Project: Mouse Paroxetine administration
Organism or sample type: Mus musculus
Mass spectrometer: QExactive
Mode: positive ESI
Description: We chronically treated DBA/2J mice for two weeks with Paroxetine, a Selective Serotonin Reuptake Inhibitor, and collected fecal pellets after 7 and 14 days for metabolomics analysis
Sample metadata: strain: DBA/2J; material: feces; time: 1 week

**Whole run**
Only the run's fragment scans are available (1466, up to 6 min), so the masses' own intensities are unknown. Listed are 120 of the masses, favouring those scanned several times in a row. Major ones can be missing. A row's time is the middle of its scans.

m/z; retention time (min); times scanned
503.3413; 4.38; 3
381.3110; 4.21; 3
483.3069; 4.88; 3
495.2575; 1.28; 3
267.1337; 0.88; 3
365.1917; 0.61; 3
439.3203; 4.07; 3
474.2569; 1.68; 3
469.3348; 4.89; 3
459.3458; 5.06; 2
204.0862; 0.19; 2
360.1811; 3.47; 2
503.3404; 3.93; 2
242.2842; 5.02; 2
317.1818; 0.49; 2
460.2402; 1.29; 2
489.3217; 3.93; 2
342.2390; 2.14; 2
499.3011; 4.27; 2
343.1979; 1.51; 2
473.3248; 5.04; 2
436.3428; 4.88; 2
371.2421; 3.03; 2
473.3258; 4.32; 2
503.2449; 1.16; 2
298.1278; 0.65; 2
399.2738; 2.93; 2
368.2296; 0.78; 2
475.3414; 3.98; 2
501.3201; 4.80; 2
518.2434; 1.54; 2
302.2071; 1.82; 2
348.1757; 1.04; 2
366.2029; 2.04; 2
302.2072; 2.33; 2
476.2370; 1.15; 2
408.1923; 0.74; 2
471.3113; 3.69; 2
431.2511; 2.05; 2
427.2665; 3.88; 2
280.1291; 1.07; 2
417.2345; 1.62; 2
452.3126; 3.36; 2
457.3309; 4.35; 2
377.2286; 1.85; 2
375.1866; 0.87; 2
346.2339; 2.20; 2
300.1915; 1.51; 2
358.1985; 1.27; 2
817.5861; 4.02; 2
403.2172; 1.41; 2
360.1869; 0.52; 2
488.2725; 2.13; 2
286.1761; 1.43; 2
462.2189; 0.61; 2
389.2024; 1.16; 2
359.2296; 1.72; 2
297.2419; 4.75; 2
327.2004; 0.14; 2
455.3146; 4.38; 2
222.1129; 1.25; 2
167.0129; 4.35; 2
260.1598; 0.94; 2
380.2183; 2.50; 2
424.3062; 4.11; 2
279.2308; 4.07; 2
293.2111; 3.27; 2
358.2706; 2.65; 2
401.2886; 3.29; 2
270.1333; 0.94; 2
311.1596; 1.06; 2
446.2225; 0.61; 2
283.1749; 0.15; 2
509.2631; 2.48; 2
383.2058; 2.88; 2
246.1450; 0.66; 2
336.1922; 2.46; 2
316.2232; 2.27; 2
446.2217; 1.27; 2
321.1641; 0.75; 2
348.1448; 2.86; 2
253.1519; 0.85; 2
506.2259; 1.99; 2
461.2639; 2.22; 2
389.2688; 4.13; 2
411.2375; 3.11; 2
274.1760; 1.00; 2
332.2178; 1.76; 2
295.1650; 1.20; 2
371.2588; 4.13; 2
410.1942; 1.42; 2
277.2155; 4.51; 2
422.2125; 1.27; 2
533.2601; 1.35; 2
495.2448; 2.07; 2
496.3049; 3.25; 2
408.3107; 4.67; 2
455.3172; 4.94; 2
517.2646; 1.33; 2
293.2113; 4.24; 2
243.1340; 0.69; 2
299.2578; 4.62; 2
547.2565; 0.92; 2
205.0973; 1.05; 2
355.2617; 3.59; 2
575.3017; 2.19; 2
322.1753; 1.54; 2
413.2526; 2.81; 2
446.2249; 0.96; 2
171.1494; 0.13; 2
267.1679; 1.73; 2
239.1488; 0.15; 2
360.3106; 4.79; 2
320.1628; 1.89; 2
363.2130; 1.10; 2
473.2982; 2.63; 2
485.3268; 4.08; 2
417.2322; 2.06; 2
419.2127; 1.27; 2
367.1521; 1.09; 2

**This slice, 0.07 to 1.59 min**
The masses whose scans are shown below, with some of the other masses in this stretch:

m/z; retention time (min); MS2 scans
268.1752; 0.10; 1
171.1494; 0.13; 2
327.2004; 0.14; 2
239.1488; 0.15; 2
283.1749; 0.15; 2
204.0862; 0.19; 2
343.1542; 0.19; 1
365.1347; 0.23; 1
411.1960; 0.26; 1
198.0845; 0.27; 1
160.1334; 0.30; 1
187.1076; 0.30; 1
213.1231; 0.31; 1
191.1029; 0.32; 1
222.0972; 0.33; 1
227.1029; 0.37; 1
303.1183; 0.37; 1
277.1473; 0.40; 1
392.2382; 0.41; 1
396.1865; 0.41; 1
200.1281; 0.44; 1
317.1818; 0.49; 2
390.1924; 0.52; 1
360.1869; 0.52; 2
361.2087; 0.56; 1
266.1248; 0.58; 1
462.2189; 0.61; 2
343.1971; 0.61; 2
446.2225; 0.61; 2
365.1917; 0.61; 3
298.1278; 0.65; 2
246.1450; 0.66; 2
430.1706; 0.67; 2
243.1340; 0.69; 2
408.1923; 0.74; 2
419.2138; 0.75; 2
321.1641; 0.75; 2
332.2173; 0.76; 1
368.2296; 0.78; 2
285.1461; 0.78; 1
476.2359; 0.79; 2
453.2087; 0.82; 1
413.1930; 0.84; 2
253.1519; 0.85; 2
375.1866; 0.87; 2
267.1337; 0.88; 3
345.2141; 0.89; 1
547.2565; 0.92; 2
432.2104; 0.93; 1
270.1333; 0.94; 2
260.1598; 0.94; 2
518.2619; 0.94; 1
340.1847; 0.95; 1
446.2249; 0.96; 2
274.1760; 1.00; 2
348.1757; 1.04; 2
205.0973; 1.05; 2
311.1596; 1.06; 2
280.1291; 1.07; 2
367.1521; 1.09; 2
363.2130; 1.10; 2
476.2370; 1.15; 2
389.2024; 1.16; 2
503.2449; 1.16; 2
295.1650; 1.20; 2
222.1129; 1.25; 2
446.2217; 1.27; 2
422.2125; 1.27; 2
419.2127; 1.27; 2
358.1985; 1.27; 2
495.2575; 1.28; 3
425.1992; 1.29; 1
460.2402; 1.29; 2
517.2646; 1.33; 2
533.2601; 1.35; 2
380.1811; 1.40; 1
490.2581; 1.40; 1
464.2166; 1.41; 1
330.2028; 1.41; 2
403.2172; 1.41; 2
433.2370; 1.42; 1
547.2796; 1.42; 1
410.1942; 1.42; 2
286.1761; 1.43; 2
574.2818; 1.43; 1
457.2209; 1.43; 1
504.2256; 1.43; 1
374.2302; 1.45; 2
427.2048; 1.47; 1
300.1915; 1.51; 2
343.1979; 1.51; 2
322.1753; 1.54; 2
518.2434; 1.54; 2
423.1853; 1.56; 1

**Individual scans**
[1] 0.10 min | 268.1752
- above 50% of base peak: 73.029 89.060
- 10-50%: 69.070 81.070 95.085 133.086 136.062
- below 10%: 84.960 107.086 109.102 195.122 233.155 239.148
C11H26NO6+; most likely C11H22O6 as [M+NH4]+. No structure assigned.
Ranked candidates for C11H22O6 [M+NH4]+:
- CCOCCOCCOCCOCCOC=O (in silico) 10%
- 3-[2-[2-[2-(2-hydroxyethoxy)ethoxy]ethoxy]ethoxy]propanal, O=CCCOCCOCCOCCOCCO 9%
- 2-[2-[2-[2-(oxiran-2-ylmethoxy)ethoxy]ethoxy]ethoxy]ethanol, OCCOCCOCCOCCOCC1CO1 4%
- none of these 77%
Assigned peaks:
- 69.070 C5H9+
- 73.029 C3H5O2+
- 81.070 C6H9+
- 89.060 C4H9O2+
- 95.085 C7H11+
- 107.086 C8H11+
- 109.102 C8H13+
- 133.086 C6H13O3+
- 195.122 C8H19O5+ (loss of C3H7NO)
- 239.148 C10H23O6+ (loss of CH3N)

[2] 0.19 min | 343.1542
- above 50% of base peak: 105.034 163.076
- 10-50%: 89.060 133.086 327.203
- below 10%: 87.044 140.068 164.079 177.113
Composition C20H23O5+; not identified further. Class: Benzene and substituted derivatives.
Assigned peaks:
- 105.034 C7H5O+
- 163.076 C10H11O2+

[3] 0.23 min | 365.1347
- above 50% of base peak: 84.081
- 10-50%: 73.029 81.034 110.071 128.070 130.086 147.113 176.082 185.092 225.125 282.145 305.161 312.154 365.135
Fragments with one fitting formula: 147.113 C6H15N2O2+, 130.086 C6H12NO2+, 84.081 C5H10N+, 81.034 C5H5O+, 73.029 C3H5O2+. Often a marker: 84.081 (lysine or pipecolate immonium); isomers are possible. No confident formula. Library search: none.

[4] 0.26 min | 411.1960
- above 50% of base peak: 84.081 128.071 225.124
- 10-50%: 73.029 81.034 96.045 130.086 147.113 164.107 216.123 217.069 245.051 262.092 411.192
Best ion formula, uncertain: C16H31N2O10+.
Assigned peaks:
- 73.029 C3H5O2+
- 81.034 C5H5O+
- 84.081 C5H10N+
- 96.045 C5H6NO+
- 128.071 C6H10NO2+
- 130.086 C6H12NO2+
- 147.113 C6H15N2O2+
- 164.107 C10H14NO+
- 216.123 C10H18NO4+
- 225.124 C11H17N2O3+
- 245.051 C6H13O10+
- 262.092 C10H16NO7+

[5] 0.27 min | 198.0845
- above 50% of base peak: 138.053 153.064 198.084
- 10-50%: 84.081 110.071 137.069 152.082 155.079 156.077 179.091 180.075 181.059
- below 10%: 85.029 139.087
C6H13N3O3, [M+Na]+: Citrulline or an isomer (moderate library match). NC(=O)NCCCC(N)C(=O)O.
Assigned peaks:
- 137.069 C5H10N2NaO+ (loss of CH3NO2)
- 138.053 C5H9NNaO2+ (loss of CH4N2O)
- 153.064 C5H10N2NaO2+ (loss of CH3NO)
- 155.079 C5H12N2NaO2+ (loss of HNCO)
- 180.075 C6H11N3NaO2+ (loss of H2O)
- 181.059 C6H10N2NaO3+ (loss of NH3)
- 198.084 C6H13N3NaO3+ (precursor)

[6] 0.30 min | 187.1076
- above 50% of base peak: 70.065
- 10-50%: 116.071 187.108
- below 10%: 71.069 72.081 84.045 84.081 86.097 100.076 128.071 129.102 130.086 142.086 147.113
C8H15N2O3+; most likely C8H14N2O3 as [M+H]+. No structure assigned. Class: Carboxylic acids and derivatives.
Ranked candidates for C8H14N2O3 [M+H]+:
- H-pro-ala-oh, CC(NC(=O)C1CCCN1)C(=O)O 38%
- none of these 62%
Assigned peaks:
- 70.065 C4H8N+
- 72.081 C4H10N+
- 84.045 C4H6NO+
- 84.081 C5H10N+
- 86.097 C5H12N+
- 116.071 C5H10NO2+ (loss of C3H5NO)
- 128.071 C6H10NO2+ (loss of C2H5NO)
- 130.086 C6H12NO2+ (loss of C2H3NO)
- 187.108 C8H15N2O3+ (precursor)

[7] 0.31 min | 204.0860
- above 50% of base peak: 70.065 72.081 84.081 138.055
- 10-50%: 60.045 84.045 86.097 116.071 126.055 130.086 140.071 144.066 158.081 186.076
Composition C8H14NO5+; not identified further. Class: Carboxylic acids and derivatives.
Assigned peaks:
- 60.045 C2H6NO+
- 70.065 C4H8N+
- 72.081 C4H10N+
- 84.045 C4H6NO+
- 84.081 C5H10N+
- 86.097 C5H12N+
- 116.071 C5H10NO2+ (loss of C3H4O3)
- 126.055 C6H8NO2+ (loss of C2H6O3)
- 130.086 C6H12NO2+ (loss of C2H2O3)
- 138.055 C7H8NO2+
- 140.071 C7H10NO2+ (loss of CH2O2 + H2O)
- 144.066 C6H10NO3+ (loss of C2H4O2)
- 158.081 C7H12NO3+ (loss of CH2O2)
- 186.076 C8H12NO4+ (loss of H2O)

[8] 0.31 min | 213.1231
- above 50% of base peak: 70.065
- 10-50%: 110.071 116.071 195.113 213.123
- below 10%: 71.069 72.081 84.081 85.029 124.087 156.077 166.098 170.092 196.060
C10H17N2O3+; most likely C10H16N2O3 as [M+H]+. No structure assigned. Class: Carboxylic acids and derivatives.
Ranked candidates for C10H16N2O3 [M+H]+:
- Pro-Pro, O=C(O)C1CCCN1C(=O)C1CCCN1 41%
- none of these 59%
Assigned peaks:
- 70.065 C4H8N+
- 84.081 C5H10N+
- 116.071 C5H10NO2+ (loss of C5H7NO)
- 195.113 C10H15N2O2+ (loss of H2O)
- 213.123 C10H17N2O3+ (precursor)

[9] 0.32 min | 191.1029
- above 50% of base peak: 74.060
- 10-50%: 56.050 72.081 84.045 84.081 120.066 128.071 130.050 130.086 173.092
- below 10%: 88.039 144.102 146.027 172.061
C7H15N2O4+; most likely C7H14N2O4 as [M+H]+. No structure assigned.
Ranked candidates for C7H14N2O4 [M+H]+:
- alanyl-threonine, CC(N)C(=O)NC(C(=O)O)C(C)O 41%
- none of these 59%
Assigned peaks:
- 56.050 C3H6N+
- 72.081 C4H10N+
- 74.060 C3H8NO+
- 84.045 C4H6NO+
- 84.081 C5H10N+
- 88.039 C3H6NO2+
- 128.071 C6H10NO2+ (loss of CH5NO2)
- 130.050 C5H8NO3+ (loss of C2H7NO)
- 130.086 C6H12NO2+ (loss of CH3NO2)
- 173.092 C7H13N2O3+ (loss of H2O)

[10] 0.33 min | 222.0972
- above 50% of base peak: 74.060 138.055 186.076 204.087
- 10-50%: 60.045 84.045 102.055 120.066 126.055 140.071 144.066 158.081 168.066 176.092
C8H16NO6+; most likely C8H15NO6 as [M+H]+. No structure assigned.
Ranked candidates for C8H15NO6 [M+H]+:
- N-Acetyl-D-Mannosamine, CC(=O)NC(C=O)C(O)C(O)C(O)CO 11%
- N-acetylglucosamine, CC(=O)NC1C(O)OC(CO)C(O)C1O 10%
- CN(C=O)C1C(O)OC(CO)C(O)C1O 4%
- none of these 75%
Assigned peaks:
- 60.045 C2H6NO+
- 74.060 C3H8NO+
- 84.045 C4H6NO+
- 102.055 C4H8NO2+
- 126.055 C6H8NO2+
- 138.055 C7H8NO2+
- 140.071 C7H10NO2+
- 144.066 C6H10NO3+ (loss of C2H6O3)
- 158.081 C7H12NO3+ (loss of CH2O2 + H2O)
- 168.066 C8H10NO3+ (loss of 3 H2O)
- 176.092 C7H14NO4+ (loss of CH2O2)
- 186.076 C8H12NO4+ (loss of 2 H2O)
- 204.087 C8H14NO5+ (loss of H2O)

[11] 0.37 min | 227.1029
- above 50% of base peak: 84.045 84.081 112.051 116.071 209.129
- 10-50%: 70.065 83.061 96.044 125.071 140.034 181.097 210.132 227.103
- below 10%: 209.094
C10H15N2O4+; most likely C10H14N2O4 as [M+H]+. No structure assigned. Class: Carboxylic acids and derivatives.
Assigned peaks:
- 70.065 C4H8N+
- 83.061 C4H7N2+
- 84.045 C4H6NO+
- 84.081 C5H10N+
- 96.044 C5H6NO+
- 116.071 C5H10NO2+
- 125.071 C6H9N2O+
- 140.034 C6H6NO3+ (loss of C4H9NO)
- 181.097 C9H13N2O2+ (loss of CH2O2)
- 227.103 C10H15N2O4+ (precursor)

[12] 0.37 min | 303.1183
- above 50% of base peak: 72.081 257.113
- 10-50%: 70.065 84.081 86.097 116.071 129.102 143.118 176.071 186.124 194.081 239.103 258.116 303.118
C12H19N2O7+; most likely C12H18N2O7 as [M+H]+. No structure assigned. Class: Carboxylic acids and derivatives.
Assigned peaks:
- 70.065 C4H8N+
- 72.081 C4H10N+
- 84.081 C5H10N+
- 86.097 C5H12N+
- 116.071 C5H10NO2+
- 129.102 C6H13N2O+
- 143.118 C7H15N2O+
- 176.071 C10H10NO2+
- 194.081 C10H12NO3+
- 239.103 C11H15N2O4+ (loss of CH2O2 + H2O)
- 257.113 C11H17N2O5+ (loss of CH2O2)
- 303.118 C12H19N2O7+ (precursor)

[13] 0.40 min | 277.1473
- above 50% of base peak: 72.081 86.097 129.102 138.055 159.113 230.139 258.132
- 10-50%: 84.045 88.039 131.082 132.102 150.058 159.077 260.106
Best ion formula, uncertain: C12H22NO6+. What was isolated is the M+1 isotope of that ion.

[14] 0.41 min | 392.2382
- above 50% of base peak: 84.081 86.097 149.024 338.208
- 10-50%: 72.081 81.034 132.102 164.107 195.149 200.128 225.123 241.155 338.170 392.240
Mass differences fit 3 H2O to 338.208. Fragments with one fitting formula: 164.107 C10H14NO+, 86.097 C5H12N+, 84.081 C5H10N+, 81.034 C5H5O+, 72.081 C4H10N+. Often a marker: 86.097 (leucine or isoleucine immonium), 84.081 (lysine or pipecolate immonium); isomers are possible. No confident formula. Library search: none.

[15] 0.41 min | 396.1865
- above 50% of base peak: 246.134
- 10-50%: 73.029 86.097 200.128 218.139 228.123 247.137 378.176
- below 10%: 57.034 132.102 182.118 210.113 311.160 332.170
C16H30NO10+; most likely C16H29NO10 as [M+H]+. No structure assigned.
Assigned peaks:
- 57.034 C3H5O+
- 73.029 C3H5O2+
- 86.097 C5H12N+
- 132.102 C6H14NO2+
- 182.118 C10H16NO2+
- 200.128 C10H18NO3+
- 210.113 C11H16NO3+
- 218.139 C10H20NO4+
- 228.123 C11H18NO4+
- 246.134 C11H20NO5+
- 332.170 C15H26NO7+ (loss of CH2O2 + H2O)
- 378.176 C16H28NO9+ (loss of H2O)

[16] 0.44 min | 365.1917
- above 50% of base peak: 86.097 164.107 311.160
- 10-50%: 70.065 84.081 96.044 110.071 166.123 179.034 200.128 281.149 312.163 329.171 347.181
C15H29N2O8+; most likely C15H28N2O8 as [M+H]+. No structure assigned.
Assigned peaks:
- 70.065 C4H8N+
- 84.081 C5H10N+
- 86.097 C5H12N+
- 96.044 C5H6NO+
- 164.107 C10H14NO+
- 166.123 C10H16NO+
- 179.034 C9H7O4+
- 200.128 C10H18NO3+
- 281.149 C14H21N2O4+
- 311.160 C15H23N2O5+ (loss of 3 H2O)
- 329.171 C15H25N2O6+ (loss of 2 H2O)
- 347.181 C15H27N2O7+ (loss of H2O)

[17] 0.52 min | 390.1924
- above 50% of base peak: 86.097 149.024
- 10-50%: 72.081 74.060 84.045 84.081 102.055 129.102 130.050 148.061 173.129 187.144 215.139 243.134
Fragments with one fitting formula: 130.050 C5H8NO3+, 102.055 C4H8NO2+, 86.097 C5H12N+, 84.081 C5H10N+, 84.045 C4H6NO+, 74.060 C3H8NO+, 72.081 C4H10N+. Often a marker: 86.097 (leucine or isoleucine immonium), 84.081 (lysine or pipecolate immonium), 84.045 (glutamate or glutamine fragment); isomers are possible. No confident formula. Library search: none.

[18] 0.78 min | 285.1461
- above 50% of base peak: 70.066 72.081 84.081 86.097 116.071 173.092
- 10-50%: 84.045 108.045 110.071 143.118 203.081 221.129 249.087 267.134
Fragments with one fitting formula: 173.092 C7H13N2O3+, 143.118 C7H15N2O+, 116.071 C5H10NO2+, 86.097 C5H12N+, 84.081 C5H10N+, 84.045 C4H6NO+, 72.081 C4H10N+, 70.066 C4H8N+. Often a marker: 86.097 (leucine or isoleucine immonium), 84.081 (lysine or pipecolate immonium), 84.045 (glutamate or glutamine fragment); isomers are possible. No confident formula. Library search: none.

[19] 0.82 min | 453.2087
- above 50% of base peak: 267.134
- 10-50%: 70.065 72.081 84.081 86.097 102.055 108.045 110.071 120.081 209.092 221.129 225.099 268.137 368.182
Fragments with one fitting formula: 110.071 C5H8N3+, 108.045 C6H6NO+, 102.055 C4H8NO2+, 86.097 C5H12N+, 84.081 C5H10N+, 72.081 C4H10N+, 70.065 C4H8N+. Often a marker: 110.071 (histidine immonium), 86.097 (leucine or isoleucine immonium), 84.081 (lysine or pipecolate immonium); isomers are possible. Ranked ion formulas (unconfirmed): C19H29N6O7+ 0.10. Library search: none.

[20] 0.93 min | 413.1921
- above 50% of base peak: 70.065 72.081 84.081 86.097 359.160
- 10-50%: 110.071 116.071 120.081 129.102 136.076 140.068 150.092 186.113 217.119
Mass differences fit 3 H2O to 359.160. Fragments with one fitting formula: 150.092 C9H12NO+, 136.076 C8H10NO+, 116.071 C5H10NO2+, 110.071 C5H8N3+, 86.097 C5H12N+, 84.081 C5H10N+, 72.081 C4H10N+, 70.065 C4H8N+. Often a marker: 136.076 (tyrosine immonium), 110.071 (histidine immonium), 86.097 (leucine or isoleucine immonium); isomers are possible. Ranked ion formulas (unconfirmed): C19H29N2O8+ 0.38. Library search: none.

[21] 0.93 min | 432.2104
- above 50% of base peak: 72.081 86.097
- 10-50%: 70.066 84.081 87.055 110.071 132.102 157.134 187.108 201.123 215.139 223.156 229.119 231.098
Fragments with one fitting formula: 87.055 C3H7N2O+, 86.097 C5H12N+, 84.081 C5H10N+, 72.081 C4H10N+, 70.066 C4H8N+. Often a marker: 86.097 (leucine or isoleucine immonium), 84.081 (lysine or pipecolate immonium), 70.066 (proline immonium); isomers are possible. No confident formula. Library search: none.

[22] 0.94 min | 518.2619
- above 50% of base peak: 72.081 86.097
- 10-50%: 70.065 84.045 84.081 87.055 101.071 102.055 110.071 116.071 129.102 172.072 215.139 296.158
Fragments with one fitting formula: 116.071 C5H10NO2+, 102.055 C4H8NO2+, 101.071 C4H9N2O+, 87.055 C3H7N2O+, 86.097 C5H12N+, 84.081 C5H10N+, 84.045 C4H6NO+, 72.081 C4H10N+, 70.065 C4H8N+. Often a marker: 84.081 (lysine or pipecolate immonium), 84.045 (glutamate or glutamine fragment), 70.065 (proline immonium); isomers are possible. No confident formula. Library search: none.

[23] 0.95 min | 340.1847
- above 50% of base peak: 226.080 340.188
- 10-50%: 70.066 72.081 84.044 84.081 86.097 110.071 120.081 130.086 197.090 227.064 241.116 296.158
Fragments with one fitting formula: 86.097 C5H12N+, 84.081 C5H10N+, 84.044 C4H6NO+, 72.081 C4H10N+, 70.066 C4H8N+. Often a marker: 86.097 (leucine or isoleucine immonium), 84.081 (lysine or pipecolate immonium), 70.066 (proline immonium); isomers are possible. No confident formula. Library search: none.

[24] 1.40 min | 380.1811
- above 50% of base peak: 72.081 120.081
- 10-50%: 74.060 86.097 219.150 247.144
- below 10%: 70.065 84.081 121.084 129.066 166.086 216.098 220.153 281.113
[M+H]+ of C18H25N3O6; a weak lead is Val-Phe-Asp, CC(C)C(N)C(=O)NC(Cc1ccccc1)C(=O)NC(CC(=O)O)C(=O)O or something close to it.
Assigned peaks:
- 70.065 C4H8N+
- 72.081 C4H10N+
- 74.060 C3H8NO+
- 84.081 C5H10N+
- 86.097 C5H12N+
- 129.066 C5H9N2O2+
- 216.098 C8H14N3O4+
- 219.150 C13H19N2O+
- 247.144 C14H19N2O2+
- 281.113 C13H17N2O5+ (loss of C5H9NO)

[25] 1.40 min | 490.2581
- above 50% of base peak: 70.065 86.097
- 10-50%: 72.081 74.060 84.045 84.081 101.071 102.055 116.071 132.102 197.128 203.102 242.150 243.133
Fragments with one fitting formula: 116.071 C5H10NO2+, 102.055 C4H8NO2+, 101.071 C4H9N2O+, 86.097 C5H12N+, 84.081 C5H10N+, 84.045 C4H6NO+, 74.060 C3H8NO+, 72.081 C4H10N+, 70.065 C4H8N+. Often a marker: 86.097 (leucine or isoleucine immonium), 84.081 (lysine or pipecolate immonium), 84.045 (glutamate or glutamine fragment); isomers are possible. Ranked ion formulas (unconfirmed): C22H40N3O7S+ 0.18. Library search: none.

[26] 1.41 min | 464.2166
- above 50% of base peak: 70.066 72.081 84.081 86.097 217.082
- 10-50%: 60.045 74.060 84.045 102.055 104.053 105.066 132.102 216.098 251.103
Fragments with one fitting formula: 105.066 C3H9N2O2+, 102.055 C4H8NO2+, 86.097 C5H12N+, 84.081 C5H10N+, 84.045 C4H6NO+, 74.060 C3H8NO+, 72.081 C4H10N+, 70.066 C4H8N+, 60.045 C2H6NO+. Often a marker: 86.097 (leucine or isoleucine immonium), 84.081 (lysine or pipecolate immonium), 84.045 (glutamate or glutamine fragment); isomers are possible. No confident formula. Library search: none.

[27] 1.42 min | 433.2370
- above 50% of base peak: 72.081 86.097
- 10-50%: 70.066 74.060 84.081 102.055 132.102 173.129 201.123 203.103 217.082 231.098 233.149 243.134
Best ion formula, uncertain: C20H37N2O6S+. This spectrum alone may not be enough to confirm it.
Assigned peaks:
- 70.066 C4H8N+
- 72.081 C4H10N+
- 74.060 C3H8NO+
- 84.081 C5H10N+
- 86.097 C5H12N+
- 102.055 C4H8NO2+
- 132.102 C6H14NO2+
- 173.129 C8H17N2O2+
- 201.123 C9H17N2O3+
- 203.103 C8H15N2O4+
- 217.082 C8H13N2O5+
- 231.098 C9H15N2O5+
- 233.149 C10H21N2O4+
- 243.134 C11H19N2O4+

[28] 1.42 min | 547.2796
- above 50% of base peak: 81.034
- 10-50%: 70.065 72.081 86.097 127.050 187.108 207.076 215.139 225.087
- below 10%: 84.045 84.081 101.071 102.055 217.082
Fragments with one fitting formula: 127.050 C5H7N2O2+, 102.055 C4H8NO2+, 101.071 C4H9N2O+, 86.097 C5H12N+, 84.081 C5H10N+, 84.045 C4H6NO+, 81.034 C5H5O+, 72.081 C4H10N+, 70.065 C4H8N+. Often a marker: 86.097 (leucine or isoleucine immonium), 70.065 (proline immonium); isomers are possible. Ranked ion formulas (unconfirmed): C32H39N2O6+ 0.20. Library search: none.

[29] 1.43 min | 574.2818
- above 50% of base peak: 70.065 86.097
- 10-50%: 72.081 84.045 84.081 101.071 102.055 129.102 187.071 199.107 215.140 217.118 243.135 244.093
Fragments with one fitting formula: 102.055 C4H8NO2+, 101.071 C4H9N2O+, 86.097 C5H12N+, 84.081 C5H10N+, 84.045 C4H6NO+, 72.081 C4H10N+, 70.065 C4H8N+. Often a marker: 86.097 (leucine or isoleucine immonium), 84.081 (lysine or pipecolate immonium), 84.045 (glutamate or glutamine fragment); isomers are possible. No confident formula. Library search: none.

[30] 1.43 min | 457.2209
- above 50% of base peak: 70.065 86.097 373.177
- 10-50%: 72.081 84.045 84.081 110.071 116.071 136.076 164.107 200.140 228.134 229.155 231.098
Fragments with one fitting formula: 164.107 C10H14NO+, 116.071 C5H10NO2+, 86.097 C5H12N+, 84.081 C5H10N+, 84.045 C4H6NO+, 72.081 C4H10N+, 70.065 C4H8N+. Often a marker: 86.097 (leucine or isoleucine immonium), 84.081 (lysine or pipecolate immonium), 84.045 (glutamate or glutamine fragment); isomers are possible. No confident formula. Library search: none.

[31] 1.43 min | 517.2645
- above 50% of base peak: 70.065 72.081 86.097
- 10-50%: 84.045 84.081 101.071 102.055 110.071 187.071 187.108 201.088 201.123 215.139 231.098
Fragments with one fitting formula: 102.055 C4H8NO2+, 101.071 C4H9N2O+, 86.097 C5H12N+, 84.081 C5H10N+, 84.045 C4H6NO+, 72.081 C4H10N+, 70.065 C4H8N+. Often a marker: 86.097 (leucine or isoleucine immonium), 84.081 (lysine or pipecolate immonium), 84.045 (glutamate or glutamine fragment); isomers are possible. No confident formula. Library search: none.

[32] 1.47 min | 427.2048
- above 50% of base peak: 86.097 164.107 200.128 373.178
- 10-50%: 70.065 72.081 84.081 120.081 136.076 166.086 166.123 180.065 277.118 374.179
Fragments with one fitting formula: 86.097 C5H12N+, 84.081 C5H10N+, 72.081 C4H10N+, 70.065 C4H8N+. Often a marker: 86.097 (leucine or isoleucine immonium), 84.081 (lysine or pipecolate immonium), 70.065 (proline immonium); isomers are possible. No confident formula. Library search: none.

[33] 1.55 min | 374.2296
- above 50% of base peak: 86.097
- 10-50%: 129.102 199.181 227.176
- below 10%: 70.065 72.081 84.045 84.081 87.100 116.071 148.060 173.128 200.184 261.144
[M+H]+ of C17H31N3O6; a weak lead is Ile-Ile-Glu, CCC(C)C(N)C(=O)NC(C(=O)NC(CCC(=O)O)C(=O)O)C(C)CC or something close to it.
Ranked candidates for C17H31N3O6 [M+H]+:
- Ile-Ile-Glu, CCC(C)C(N)C(=O)NC(C(=O)NC(CCC(=O)O)C(=O)O)C(C)CC 16%
- Leu-Leu-Glu, CC(C)CC(N)C(=O)NC(CC(C)C)C(=O)NC(CCC(=O)O)C(=O)O 10%
- Ile-Leu-Glu, CCC(C)C(N)C(=O)NC(CC(C)C)C(=O)NC(CCC(=O)O)C(=O)O 7%
- Leu-Ile-Glu, CCC(C)C(NC(=O)C(N)CC(C)C)C(=O)NC(CCC(=O)O)C(=O)O 5%
- none of these 62%
Assigned peaks:
- 70.065 C4H8N+
- 72.081 C4H10N+
- 84.081 C5H10N+
- 86.097 C5H12N+
- 129.102 C6H13N2O+
- 148.060 C5H10NO4+
- 199.181 C11H23N2O+
- 227.176 C12H23N2O2+
- 261.144 C11H21N2O5+

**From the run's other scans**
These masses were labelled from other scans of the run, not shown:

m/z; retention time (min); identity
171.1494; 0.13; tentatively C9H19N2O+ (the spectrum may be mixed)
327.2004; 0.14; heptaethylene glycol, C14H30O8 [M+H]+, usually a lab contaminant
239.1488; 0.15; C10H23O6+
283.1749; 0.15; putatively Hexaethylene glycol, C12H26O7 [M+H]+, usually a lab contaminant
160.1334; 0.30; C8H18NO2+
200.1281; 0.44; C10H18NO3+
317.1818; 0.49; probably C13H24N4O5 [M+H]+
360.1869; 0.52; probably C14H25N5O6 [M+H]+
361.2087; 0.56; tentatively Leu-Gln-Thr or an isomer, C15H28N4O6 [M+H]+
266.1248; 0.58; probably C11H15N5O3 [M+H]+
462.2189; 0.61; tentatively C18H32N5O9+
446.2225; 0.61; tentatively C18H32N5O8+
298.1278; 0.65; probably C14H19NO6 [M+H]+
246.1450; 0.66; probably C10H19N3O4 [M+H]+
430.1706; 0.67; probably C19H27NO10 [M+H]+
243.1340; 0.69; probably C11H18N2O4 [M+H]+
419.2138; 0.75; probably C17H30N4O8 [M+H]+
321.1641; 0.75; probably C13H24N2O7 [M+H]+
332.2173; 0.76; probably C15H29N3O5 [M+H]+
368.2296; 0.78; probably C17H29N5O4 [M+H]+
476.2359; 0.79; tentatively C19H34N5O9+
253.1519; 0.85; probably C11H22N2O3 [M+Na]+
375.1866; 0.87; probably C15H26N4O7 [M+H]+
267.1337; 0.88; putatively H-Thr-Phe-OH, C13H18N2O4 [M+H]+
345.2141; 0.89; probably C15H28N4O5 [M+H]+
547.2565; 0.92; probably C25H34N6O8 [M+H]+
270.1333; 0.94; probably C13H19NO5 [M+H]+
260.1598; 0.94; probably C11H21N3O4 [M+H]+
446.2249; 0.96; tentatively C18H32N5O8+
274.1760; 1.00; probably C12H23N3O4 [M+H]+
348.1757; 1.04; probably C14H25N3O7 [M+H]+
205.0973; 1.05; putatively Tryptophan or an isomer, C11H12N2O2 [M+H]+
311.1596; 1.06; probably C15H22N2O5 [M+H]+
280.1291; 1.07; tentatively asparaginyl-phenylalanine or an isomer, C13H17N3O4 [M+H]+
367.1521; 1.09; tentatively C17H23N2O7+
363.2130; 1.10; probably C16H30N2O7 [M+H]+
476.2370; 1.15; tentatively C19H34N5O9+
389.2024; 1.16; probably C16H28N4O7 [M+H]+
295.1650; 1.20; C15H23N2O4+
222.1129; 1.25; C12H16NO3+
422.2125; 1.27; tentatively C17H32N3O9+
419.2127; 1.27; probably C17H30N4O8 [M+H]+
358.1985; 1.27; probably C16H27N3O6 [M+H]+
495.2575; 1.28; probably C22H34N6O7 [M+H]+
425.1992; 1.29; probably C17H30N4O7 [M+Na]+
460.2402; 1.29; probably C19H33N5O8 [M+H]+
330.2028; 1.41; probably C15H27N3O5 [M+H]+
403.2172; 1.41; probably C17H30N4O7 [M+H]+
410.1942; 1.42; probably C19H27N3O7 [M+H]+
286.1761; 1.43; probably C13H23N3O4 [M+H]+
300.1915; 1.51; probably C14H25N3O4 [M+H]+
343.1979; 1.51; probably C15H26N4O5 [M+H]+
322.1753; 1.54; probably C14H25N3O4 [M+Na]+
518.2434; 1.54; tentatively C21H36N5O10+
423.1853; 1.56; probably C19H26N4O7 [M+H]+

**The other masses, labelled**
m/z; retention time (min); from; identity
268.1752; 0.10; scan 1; probably C11H22O6 [M+NH4]+
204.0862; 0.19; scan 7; C8H14NO5+
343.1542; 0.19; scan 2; C20H23O5+
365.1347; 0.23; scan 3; unlabelled
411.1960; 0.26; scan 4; tentatively C16H31N2O10+
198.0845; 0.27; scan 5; tentatively Citrulline or an isomer, C6H13N3O3 [M+Na]+
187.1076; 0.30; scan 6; probably C8H14N2O3 [M+H]+
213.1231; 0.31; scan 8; probably C10H16N2O3 [M+H]+
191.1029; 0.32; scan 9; probably C7H14N2O4 [M+H]+
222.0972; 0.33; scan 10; probably C8H15NO6 [M+H]+
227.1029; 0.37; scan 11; probably C10H14N2O4 [M+H]+
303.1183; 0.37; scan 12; probably C12H18N2O7 [M+H]+
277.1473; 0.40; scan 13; perhaps an isotope peak of C12H22NO6+
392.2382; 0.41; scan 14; unlabelled
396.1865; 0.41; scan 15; probably C16H29NO10 [M+H]+
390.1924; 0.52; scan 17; unlabelled
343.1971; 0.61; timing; probably [M+H-H2O]+ of the molecule that gives 361.2087 (tentatively Leu-Gln-Thr or an isomer)
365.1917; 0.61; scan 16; probably C15H28N2O8 [M+H]+
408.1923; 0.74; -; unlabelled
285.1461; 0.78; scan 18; unlabelled
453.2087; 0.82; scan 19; unlabelled
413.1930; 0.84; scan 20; unlabelled
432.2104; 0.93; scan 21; unlabelled
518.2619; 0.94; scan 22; unlabelled
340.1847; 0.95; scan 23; unlabelled
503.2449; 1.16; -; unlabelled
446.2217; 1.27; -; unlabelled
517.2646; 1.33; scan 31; unlabelled
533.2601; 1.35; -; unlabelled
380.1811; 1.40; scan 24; tentatively Val-Phe-Asp or an isomer, C18H25N3O6 [M+H]+
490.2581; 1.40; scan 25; unlabelled
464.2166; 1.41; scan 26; unlabelled
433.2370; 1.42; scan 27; tentatively C20H37N2O6S+
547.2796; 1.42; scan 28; unlabelled
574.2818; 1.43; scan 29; unlabelled
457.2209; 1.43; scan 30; unlabelled
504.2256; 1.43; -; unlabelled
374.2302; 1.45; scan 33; tentatively Ile-Ile-Glu or an isomer, C17H31N3O6 [M+H]+
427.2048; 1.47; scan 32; unlabelled

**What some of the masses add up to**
- At 0.56 min, 2 masses probably come from one molecule, tentatively Leu-Gln-Thr or an isomer (C15H28N4O6): 361.2087 [M+H]+ and 343.1971 [M+H-H2O]+.